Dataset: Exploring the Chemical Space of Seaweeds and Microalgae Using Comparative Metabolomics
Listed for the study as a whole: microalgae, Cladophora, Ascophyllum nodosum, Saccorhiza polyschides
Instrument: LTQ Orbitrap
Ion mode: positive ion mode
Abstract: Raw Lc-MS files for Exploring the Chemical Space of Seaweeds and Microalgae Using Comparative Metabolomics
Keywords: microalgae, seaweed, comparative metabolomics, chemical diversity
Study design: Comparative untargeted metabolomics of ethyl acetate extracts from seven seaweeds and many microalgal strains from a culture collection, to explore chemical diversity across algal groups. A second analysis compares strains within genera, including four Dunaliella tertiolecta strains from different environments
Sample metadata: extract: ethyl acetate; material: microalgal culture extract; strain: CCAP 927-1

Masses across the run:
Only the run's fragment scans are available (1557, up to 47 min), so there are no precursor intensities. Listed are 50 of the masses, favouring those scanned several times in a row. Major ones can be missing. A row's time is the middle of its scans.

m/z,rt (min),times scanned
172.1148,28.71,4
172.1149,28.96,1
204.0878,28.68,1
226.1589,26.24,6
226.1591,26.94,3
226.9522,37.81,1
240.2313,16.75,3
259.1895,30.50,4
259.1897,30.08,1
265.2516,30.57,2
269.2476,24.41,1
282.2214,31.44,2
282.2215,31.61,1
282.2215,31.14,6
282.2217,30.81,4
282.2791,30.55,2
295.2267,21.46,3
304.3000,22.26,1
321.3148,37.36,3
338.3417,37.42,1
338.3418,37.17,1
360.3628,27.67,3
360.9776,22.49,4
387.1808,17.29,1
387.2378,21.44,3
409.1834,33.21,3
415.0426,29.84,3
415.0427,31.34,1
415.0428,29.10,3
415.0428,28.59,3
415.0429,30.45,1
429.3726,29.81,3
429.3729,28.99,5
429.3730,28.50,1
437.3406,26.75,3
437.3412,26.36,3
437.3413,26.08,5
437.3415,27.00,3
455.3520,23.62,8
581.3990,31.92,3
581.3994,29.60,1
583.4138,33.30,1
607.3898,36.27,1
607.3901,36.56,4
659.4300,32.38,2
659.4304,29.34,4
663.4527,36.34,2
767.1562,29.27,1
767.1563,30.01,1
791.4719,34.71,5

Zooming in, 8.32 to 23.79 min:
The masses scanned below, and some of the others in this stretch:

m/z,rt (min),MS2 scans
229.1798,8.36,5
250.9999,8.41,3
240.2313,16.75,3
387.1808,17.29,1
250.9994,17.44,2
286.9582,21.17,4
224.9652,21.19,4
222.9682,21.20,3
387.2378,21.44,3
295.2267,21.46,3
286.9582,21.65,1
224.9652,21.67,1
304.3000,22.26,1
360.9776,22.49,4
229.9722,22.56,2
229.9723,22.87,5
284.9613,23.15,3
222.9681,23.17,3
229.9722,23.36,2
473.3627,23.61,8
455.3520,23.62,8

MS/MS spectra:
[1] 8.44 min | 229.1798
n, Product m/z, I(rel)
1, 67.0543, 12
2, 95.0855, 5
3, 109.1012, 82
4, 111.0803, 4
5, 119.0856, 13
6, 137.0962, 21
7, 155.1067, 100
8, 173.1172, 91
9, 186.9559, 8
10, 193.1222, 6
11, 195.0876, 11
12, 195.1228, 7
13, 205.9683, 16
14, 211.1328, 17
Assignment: C13H25O3+; most likely C13H24O3 as [M+H]+. No structure assigned. Estimated probability 0.71.
Peak formulas, by exact mass:
  m/z 173.1172 C9H17O3+ loss of C4H8
  m/z 155.1067 C9H15O2+ loss of C4H10O
  m/z 119.0856 C9H11+
  m/z 111.0803 C7H11O+
  m/z 109.1012 C8H13+
  m/z 95.0855 C7H11+
  m/z 67.0543 C5H7+

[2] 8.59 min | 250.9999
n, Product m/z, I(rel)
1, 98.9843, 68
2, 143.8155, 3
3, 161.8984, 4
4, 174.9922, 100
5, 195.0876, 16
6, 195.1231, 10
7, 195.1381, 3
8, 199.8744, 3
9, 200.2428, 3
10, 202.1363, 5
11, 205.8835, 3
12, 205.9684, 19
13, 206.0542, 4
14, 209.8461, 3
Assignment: Tentative composition C6H14Cl2O4P+.

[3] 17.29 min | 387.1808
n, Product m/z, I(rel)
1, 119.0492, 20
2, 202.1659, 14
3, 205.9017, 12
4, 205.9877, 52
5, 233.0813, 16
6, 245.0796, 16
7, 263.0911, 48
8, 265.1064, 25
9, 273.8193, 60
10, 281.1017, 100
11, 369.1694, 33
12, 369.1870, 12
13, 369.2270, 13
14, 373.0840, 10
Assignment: C22H27O6+; most likely C22H26O6 as [M+H]+. No structure assigned. A better scan would help confirm this. Estimated probability 0.70.
Structure candidates for C22H26O6 [M+H]+, most likely first:
  Cc1ccc(C2OC3COC(c4ccc(C)cc4)OC3C(C(O)CO)O2)cc1: 0.07
  Cc1ccc(COC2OC3COC(c4ccc(C)cc4)OC3C(O)C2O)cc1: 0.04
  not listed: 0.89
Peak formulas, by exact mass:
  m/z 369.1694 C22H25O5+ loss of H2O
  m/z 281.1017 C14H17O6+
  m/z 265.1064 C14H17O5+
  m/z 263.0911 C14H15O5+
  m/z 233.0813 C13H13O4+
  m/z 119.0492 C8H7O+

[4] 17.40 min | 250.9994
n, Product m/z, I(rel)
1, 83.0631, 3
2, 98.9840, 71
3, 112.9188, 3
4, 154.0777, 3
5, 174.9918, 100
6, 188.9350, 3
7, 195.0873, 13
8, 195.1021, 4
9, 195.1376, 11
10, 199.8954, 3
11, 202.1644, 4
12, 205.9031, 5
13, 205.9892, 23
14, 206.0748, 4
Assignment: Tentative composition C6H14Cl2O4P+. Estimated probability 0.66.
Structure candidates for C6H13Cl2O4P [M+H]+, most likely first:
  Bis-(1-chloro-2-propyl) phosphate, CC(CCl)OP(=O)(O)OC(C)CCl: 0.31
  not listed: 0.69

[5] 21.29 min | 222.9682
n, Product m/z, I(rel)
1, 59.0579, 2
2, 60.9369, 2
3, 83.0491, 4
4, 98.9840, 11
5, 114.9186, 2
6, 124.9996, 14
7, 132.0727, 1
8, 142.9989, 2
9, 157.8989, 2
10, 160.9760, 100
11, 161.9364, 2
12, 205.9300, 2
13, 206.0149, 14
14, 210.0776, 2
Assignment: Tentative composition C4H10Cl2O4P+. Estimated probability 0.71. Class: Organic phosphoric acids and derivatives. Possibly formed in the source.

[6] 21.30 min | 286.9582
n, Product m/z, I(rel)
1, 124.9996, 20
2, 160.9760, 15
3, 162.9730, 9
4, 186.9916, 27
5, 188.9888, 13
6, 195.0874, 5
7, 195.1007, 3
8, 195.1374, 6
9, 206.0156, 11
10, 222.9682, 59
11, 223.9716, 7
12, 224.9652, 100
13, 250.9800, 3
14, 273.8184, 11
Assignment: Tentative composition C6H13Cl3O4P+. What was isolated is the M+2 isotope of that ion.

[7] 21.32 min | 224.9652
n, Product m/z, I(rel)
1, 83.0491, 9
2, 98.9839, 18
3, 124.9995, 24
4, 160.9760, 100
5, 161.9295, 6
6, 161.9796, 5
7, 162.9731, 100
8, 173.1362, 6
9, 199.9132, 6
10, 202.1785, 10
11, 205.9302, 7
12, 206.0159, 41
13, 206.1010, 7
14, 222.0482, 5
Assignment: Reads as inorganic or metal-containing ion. Estimated probability 0.80.

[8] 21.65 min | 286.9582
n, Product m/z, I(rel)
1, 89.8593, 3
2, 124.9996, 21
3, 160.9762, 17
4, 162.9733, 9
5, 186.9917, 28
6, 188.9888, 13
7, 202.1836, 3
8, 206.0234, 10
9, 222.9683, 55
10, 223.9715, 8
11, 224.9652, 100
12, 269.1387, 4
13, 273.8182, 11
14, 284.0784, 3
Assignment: Ion formula C6H13Cl3O4P+; adduct and structure open. What was isolated is the M+2 isotope of that ion.

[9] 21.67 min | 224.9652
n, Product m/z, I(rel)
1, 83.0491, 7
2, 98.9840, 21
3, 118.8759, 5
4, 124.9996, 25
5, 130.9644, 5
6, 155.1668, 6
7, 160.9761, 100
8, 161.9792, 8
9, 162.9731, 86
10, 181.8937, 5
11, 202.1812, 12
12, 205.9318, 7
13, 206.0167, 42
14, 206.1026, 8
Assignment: Reads as inorganic or metal-containing ion. Estimated probability 0.80.

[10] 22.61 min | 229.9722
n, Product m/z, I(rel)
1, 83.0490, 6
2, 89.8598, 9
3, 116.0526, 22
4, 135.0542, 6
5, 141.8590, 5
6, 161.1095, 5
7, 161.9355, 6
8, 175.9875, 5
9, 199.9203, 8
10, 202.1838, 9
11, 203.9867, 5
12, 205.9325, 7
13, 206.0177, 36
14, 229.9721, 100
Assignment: No confident formula. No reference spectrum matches.

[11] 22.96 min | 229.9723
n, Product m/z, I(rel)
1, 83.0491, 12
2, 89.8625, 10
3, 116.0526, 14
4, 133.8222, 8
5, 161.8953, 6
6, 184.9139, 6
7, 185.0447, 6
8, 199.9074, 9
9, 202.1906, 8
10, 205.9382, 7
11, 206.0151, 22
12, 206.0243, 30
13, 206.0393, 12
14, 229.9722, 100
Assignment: Losses from the precursor: C2H7N to 184.9139. No confident formula. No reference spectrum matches.

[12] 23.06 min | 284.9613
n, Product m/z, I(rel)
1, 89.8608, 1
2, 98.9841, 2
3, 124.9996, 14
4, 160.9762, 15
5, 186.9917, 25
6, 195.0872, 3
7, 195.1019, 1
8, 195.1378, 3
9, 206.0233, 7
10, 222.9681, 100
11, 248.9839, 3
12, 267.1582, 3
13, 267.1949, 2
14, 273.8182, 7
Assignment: C6H12Cl3O4P, seen as [M+H]+. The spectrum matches Tris(2-chloroethyl) phosphate, O=P(OCCCl)(OCCCl)OCCCl (MSI level 2).
Peak formulas, by exact mass:
  m/z 248.9839 C6H12Cl2O4P+ loss of HCl

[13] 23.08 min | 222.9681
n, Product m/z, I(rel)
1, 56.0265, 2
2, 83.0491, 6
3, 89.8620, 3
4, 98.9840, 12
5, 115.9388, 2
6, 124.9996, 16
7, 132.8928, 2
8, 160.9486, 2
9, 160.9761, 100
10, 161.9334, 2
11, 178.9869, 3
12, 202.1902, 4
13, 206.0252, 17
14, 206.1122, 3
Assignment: Ion formula C4H10Cl2O4P+; adduct and structure open. Possibly formed in the source. Estimated probability 0.95.

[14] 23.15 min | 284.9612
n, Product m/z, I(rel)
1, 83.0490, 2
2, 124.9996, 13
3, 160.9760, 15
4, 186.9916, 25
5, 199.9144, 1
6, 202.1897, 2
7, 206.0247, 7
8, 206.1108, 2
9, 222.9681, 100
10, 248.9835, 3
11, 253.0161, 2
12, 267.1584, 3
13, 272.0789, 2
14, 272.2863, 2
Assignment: Putatively Tris(2-chloroethyl) phosphate (C6H12Cl3O4P, [M+H]+): ClCCOP(=O)(OCCCl)OCCCl.
Peak formulas, by exact mass:
  m/z 248.9835 C6H12Cl2O4P+ loss of HCl

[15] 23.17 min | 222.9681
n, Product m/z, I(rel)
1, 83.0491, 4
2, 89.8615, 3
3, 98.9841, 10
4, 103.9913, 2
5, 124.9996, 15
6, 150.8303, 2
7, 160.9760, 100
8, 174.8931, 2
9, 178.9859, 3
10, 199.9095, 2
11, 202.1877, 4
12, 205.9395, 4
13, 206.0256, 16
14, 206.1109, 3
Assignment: Ion formula C4H10Cl2O4P+; adduct and structure open. Possibly formed in the source. Estimated probability 0.95.

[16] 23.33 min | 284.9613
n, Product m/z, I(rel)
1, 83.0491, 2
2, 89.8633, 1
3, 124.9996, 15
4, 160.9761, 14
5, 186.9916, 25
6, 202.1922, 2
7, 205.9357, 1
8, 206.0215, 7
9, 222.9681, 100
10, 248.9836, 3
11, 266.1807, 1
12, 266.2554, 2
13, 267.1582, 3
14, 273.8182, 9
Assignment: C6H12Cl3O4P, seen as [M+H]+. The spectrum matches Tris(2-chloroethyl) phosphate, O(CCCl)P(=O)(OCCCl)OCCCl (MSI level 2). Belongs to Organic acids and derivatives / Organic phosphoric acids and derivatives.
Peak formulas, by exact mass:
  m/z 248.9836 C6H12Cl2O4P+ loss of HCl

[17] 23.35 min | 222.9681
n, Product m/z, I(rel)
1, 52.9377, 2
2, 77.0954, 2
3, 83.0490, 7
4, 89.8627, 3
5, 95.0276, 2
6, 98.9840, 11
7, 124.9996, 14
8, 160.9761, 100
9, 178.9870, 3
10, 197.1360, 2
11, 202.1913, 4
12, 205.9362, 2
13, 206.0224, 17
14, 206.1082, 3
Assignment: Ion formula C4H10Cl2O4P+; adduct and structure open. Possibly formed in the source. Estimated probability 0.95.

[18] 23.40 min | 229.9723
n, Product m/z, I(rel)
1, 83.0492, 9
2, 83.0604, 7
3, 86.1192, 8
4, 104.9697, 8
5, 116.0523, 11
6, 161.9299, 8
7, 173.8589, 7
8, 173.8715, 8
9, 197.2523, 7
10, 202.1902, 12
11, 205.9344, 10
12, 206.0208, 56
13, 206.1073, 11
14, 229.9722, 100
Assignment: No confident formula. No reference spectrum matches.

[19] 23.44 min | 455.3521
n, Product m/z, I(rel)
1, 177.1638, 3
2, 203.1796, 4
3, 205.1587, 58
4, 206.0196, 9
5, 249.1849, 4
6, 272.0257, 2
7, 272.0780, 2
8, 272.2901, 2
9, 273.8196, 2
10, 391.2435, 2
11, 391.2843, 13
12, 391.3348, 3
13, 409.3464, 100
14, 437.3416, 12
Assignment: C30H47O3+; most likely C30H46O3 as [M+H]+. No structure assigned. Estimated probability 0.72. Class: Prenol lipids.
Structure candidates for C30H46O3 [M+H]+, most likely first:
  oleanonic acid, CC1(C)CCC2(C(=O)O)CCC3(C)C(=CCC4C5(C)CCC(=O)C(C)(C)C5CCC43C)C2C1: 0.17
  Ursonic acid, CC1CCC2(C(=O)O)CCC3(C)C(=CCC4C5(C)CCC(=O)C(C)(C)C5CCC43C)C2C1C: 0.12
  not listed: 0.71
Peak formulas, by exact mass:
  m/z 437.3416 C30H45O2+ loss of H2O
  m/z 409.3464 C29H45O+ loss of CH2O2
  m/z 205.1587 C14H21O+

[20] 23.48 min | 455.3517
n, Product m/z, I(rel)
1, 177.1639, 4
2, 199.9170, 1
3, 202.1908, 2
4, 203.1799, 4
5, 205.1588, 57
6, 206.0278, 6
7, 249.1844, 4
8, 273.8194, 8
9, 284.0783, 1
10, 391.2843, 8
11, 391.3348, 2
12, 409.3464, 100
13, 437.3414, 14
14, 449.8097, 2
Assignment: C30H47O3+; most likely C30H46O3 as [M+H]+. No structure assigned. Estimated probability 0.73. Class: Prenol lipids.
Structure candidates for C30H46O3 [M+H]+, most likely first:
  oleanonic acid, CC1(C)CCC2(C(=O)O)CCC3(C)C(=CCC4C5(C)CCC(=O)C(C)(C)C5CCC43C)C2C1: 0.17
  Ursonic acid, CC1CCC2(C(=O)O)CCC3(C)C(=CCC4C5(C)CCC(=O)C(C)(C)C5CCC43C)C2C1C: 0.12
  not listed: 0.71
Peak formulas, by exact mass:
  m/z 437.3414 C30H45O2+ loss of H2O
  m/z 409.3464 C29H45O+ loss of CH2O2
  m/z 249.1844 C16H25O2+
  m/z 205.1588 C14H21O+
  m/z 203.1799 C15H23+

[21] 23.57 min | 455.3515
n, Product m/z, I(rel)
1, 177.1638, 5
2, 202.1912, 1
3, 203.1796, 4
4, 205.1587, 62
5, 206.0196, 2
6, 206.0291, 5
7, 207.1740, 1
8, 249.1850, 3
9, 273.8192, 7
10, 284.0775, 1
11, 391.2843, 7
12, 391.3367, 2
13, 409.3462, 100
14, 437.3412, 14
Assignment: Ion formula C30H47O3+; adduct and structure open. Estimated probability 1.00. Class: Prenol lipids.
Peak formulas, by exact mass:
  m/z 437.3412 C30H45O2+ loss of H2O
  m/z 409.3462 C29H45O+ loss of CH2O2
  m/z 205.1587 C14H21O+
  m/z 203.1796 C15H23+
  m/z 177.1638 C13H21+

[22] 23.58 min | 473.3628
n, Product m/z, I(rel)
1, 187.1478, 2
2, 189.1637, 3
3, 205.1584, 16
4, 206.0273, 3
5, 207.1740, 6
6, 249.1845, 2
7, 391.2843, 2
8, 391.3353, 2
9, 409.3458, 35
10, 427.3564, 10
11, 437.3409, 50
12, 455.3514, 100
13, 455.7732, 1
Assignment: C30H49O4+; most likely C30H48O4 as [M+H]+. No structure assigned. Estimated probability 0.89.
Peak formulas, by exact mass:
  m/z 455.3514 C30H47O3+ loss of H2O
  m/z 437.3409 C30H45O2+ loss of 2 H2O
  m/z 427.3564 C29H47O2+ loss of CH2O2
  m/z 409.3458 C29H45O+ loss of CH2O2 + H2O
  m/z 207.1740 C14H23O+
  m/z 205.1584 C14H21O+

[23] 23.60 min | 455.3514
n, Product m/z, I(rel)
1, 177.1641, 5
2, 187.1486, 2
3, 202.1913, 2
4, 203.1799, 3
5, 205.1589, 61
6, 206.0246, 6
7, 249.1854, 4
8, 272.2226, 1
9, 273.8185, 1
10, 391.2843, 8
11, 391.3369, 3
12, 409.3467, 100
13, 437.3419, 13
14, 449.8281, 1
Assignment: Appears at about the same time as scan 22, and the two masses fit one molecule, C30H48O4, as [M+H]+ there and [M+H-H2O]+ here. So this ion is probably C30H47O3+.
Peak formulas, by exact mass:
  m/z 437.3419 C30H45O2+ loss of H2O
  m/z 409.3467 C29H45O+ loss of CH2O2
  m/z 205.1589 C14H21O+
  m/z 177.1641 C13H21+

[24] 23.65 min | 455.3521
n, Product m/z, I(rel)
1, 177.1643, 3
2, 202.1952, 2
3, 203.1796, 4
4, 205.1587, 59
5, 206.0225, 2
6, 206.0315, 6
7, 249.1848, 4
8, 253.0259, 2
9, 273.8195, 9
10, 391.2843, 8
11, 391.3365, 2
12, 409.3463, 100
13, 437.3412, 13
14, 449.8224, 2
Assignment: Elutes with scan 22, and the two masses fit one molecule, C30H48O4, as [M+H]+ there and [M+H-H2O]+ here. So this ion is probably C30H47O3+.
Peak formulas, by exact mass:
  m/z 437.3412 C30H45O2+ loss of H2O
  m/z 409.3463 C29H45O+ loss of CH2O2
  m/z 205.1587 C14H21O+
  m/z 203.1796 C15H23+

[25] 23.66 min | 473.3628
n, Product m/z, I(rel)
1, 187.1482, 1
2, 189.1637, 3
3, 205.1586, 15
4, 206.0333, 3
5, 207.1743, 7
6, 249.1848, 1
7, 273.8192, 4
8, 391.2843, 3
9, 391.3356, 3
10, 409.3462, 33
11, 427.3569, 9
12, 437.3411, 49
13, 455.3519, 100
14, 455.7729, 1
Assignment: C30H49O4+; most likely C30H48O4 as [M+H]+. No structure assigned. Estimated probability 0.89.
Peak formulas, by exact mass:
  m/z 455.3519 C30H47O3+ loss of H2O
  m/z 437.3411 C30H45O2+ loss of 2 H2O
  m/z 427.3569 C29H47O2+ loss of CH2O2
  m/z 409.3462 C29H45O+ loss of CH2O2 + H2O
  m/z 207.1743 C14H23O+
  m/z 205.1586 C14H21O+

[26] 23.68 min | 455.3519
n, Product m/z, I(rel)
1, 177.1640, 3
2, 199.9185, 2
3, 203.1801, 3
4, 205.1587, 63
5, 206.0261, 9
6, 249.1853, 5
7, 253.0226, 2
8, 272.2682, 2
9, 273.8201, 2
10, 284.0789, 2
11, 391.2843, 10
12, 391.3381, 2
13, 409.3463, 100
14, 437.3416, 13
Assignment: Comes out with scan 22, and together they fit one molecule, C30H48O4, as [M+H]+ there and [M+H-H2O]+ here. The ion is then C30H47O3+.
Structure candidates for C30H46O3 [M+H]+, most likely first:
  oleanonic acid, CC1(C)CCC2(C(=O)O)CCC3(C)C(=CCC4C5(C)CCC(=O)C(C)(C)C5CCC43C)C2C1: 0.17
  Ursonic acid, CC1CCC2(C(=O)O)CCC3(C)C(=CCC4C5(C)CCC(=O)C(C)(C)C5CCC43C)C2C1C: 0.12
  not listed: 0.71
Peak formulas, by exact mass:
  m/z 437.3416 C30H45O2+ loss of H2O
  m/z 409.3463 C29H45O+ loss of CH2O2
  m/z 249.1853 C16H25O2+
  m/z 205.1587 C14H21O+

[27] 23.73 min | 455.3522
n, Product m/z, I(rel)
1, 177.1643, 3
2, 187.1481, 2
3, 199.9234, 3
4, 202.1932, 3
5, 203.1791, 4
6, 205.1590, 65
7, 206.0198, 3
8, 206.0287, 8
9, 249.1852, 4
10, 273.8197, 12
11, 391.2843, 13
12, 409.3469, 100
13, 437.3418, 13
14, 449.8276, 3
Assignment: Appears at about the same time as scan 22, and together they fit one molecule, C30H48O4, as [M+H]+ there and [M+H-H2O]+ here. The ion is then C30H47O3+.
Structure candidates for C30H46O3 [M+H]+, most likely first:
  oleanonic acid, CC1(C)CCC2(C(=O)O)CCC3(C)C(=CCC4C5(C)CCC(=O)C(C)(C)C5CCC43C)C2C1: 0.17
  Ursonic acid, CC1CCC2(C(=O)O)CCC3(C)C(=CCC4C5(C)CCC(=O)C(C)(C)C5CCC43C)C2C1C: 0.12
  not listed: 0.71
Peak formulas, by exact mass:
  m/z 437.3418 C30H45O2+ loss of H2O
  m/z 409.3469 C29H45O+ loss of CH2O2
  m/z 205.1590 C14H21O+

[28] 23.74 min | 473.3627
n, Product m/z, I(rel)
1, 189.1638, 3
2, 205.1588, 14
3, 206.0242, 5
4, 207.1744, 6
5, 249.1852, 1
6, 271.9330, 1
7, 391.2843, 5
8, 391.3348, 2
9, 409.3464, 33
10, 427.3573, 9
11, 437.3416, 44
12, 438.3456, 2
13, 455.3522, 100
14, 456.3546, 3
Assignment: C30H49O4+; most likely C30H48O4 as [M+H]+. No structure assigned. Estimated probability 0.95.
Peak formulas, by exact mass:
  m/z 455.3522 C30H47O3+ loss of H2O
  m/z 437.3416 C30H45O2+ loss of 2 H2O
  m/z 427.3573 C29H47O2+ loss of CH2O2
  m/z 409.3464 C29H45O+ loss of CH2O2 + H2O
  m/z 391.2843 C24H39O4+ loss of C6H10
  m/z 207.1744 C14H23O+
  m/z 205.1588 C14H21O+

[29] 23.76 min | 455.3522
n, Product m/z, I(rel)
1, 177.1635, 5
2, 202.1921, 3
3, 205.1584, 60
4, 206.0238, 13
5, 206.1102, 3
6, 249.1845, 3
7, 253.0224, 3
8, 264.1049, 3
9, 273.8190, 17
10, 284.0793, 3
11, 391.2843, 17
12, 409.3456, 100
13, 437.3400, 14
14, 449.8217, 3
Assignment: Appears at about the same time as scan 22, and the two masses fit one molecule, C30H48O4, as [M+H]+ there and [M+H-H2O]+ here. That would make the ion C30H47O3+.
Structure candidates for C30H46O3 [M+H]+, most likely first:
  oleanonic acid, CC1(C)CCC2(C(=O)O)CCC3(C)C(=CCC4C5(C)CCC(=O)C(C)(C)C5CCC43C)C2C1: 0.17
  Ursonic acid, CC1CCC2(C(=O)O)CCC3(C)C(=CCC4C5(C)CCC(=O)C(C)(C)C5CCC43C)C2C1C: 0.12
  not listed: 0.71
Peak formulas, by exact mass:
  m/z 409.3456 C29H45O+ loss of CH2O2
  m/z 205.1584 C14H21O+
  m/z 177.1635 C13H21+

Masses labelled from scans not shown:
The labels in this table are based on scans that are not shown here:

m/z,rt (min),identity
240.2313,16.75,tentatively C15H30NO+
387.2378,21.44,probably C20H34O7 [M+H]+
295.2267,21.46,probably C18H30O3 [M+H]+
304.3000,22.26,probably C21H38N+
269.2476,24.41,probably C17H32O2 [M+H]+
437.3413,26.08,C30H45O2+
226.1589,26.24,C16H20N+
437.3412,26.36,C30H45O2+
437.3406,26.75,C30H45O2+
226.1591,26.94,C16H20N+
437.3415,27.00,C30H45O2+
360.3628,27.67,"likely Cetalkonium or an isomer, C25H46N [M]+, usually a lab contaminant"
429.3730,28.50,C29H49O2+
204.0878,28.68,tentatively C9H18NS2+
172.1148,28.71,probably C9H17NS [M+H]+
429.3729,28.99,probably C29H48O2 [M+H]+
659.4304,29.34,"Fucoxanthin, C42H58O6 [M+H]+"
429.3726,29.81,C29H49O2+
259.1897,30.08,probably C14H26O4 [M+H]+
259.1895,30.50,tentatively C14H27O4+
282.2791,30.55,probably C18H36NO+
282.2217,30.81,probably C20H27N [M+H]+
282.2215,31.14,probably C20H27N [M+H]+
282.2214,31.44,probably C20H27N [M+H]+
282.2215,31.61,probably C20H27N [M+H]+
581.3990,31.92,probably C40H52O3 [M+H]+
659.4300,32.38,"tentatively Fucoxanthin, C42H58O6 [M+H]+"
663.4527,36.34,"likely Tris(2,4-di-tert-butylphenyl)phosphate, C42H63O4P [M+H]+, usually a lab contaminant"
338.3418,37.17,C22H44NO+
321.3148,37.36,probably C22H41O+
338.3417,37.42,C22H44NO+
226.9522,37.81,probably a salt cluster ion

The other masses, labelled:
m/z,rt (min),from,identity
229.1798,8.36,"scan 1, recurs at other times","probably C13H24O3 [M+H]+ (perhaps background, or a peak's tail)"
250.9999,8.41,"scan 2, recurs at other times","tentatively C6H14Cl2O4P+ (perhaps background, or a peak's tail)"
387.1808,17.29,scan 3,probably C22H26O6 [M+H]+
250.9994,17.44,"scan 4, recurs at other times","tentatively C6H14Cl2O4P+ (perhaps background, or a peak's tail)"
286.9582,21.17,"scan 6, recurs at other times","perhaps an isotope peak of C6H13Cl3O4P+ (perhaps background, or a peak's tail)"
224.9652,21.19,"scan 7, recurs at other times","probably an inorganic or metal-containing ion (perhaps background, or a peak's tail)"
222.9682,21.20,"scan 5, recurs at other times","tentatively C4H10Cl2O4P+ (perhaps background, or a peak's tail)"
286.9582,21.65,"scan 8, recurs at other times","perhaps an isotope peak of C6H13Cl3O4P+ (perhaps background, or a peak's tail)"
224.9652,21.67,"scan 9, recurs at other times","probably an inorganic or metal-containing ion (perhaps background, or a peak's tail)"
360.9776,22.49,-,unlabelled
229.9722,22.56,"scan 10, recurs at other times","unlabelled (perhaps background, or a peak's tail)"
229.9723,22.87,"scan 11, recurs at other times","unlabelled (perhaps background, or a peak's tail)"
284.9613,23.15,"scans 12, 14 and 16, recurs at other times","putatively Tris(2-chloroethyl) phosphate, C6H12Cl3O4P [M+H]+, usually a lab contaminant (perhaps background, or a peak's tail)"
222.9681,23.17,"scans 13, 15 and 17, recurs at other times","probably C4H10Cl2O4P+ (perhaps background, or a peak's tail)"
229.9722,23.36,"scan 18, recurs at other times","unlabelled (perhaps background, or a peak's tail)"
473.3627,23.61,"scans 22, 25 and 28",probably C30H48O4 [M+H]+
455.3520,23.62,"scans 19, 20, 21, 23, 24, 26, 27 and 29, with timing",probably [M+H-H2O]+ of the molecule that gives 473.3627 (C30H48O4)
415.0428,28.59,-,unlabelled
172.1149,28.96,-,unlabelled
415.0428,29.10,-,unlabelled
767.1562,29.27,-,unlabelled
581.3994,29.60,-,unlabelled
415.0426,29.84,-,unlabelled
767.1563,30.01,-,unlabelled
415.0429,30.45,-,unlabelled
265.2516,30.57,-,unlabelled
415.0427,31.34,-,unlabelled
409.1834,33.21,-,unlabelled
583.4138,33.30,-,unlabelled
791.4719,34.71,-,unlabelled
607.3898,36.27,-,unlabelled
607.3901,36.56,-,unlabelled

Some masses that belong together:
- At 23.61 min, 2 masses probably come from one molecule, C30H48O4: 473.3627 [M+H]+ and 455.3520 [M+H-H2O]+.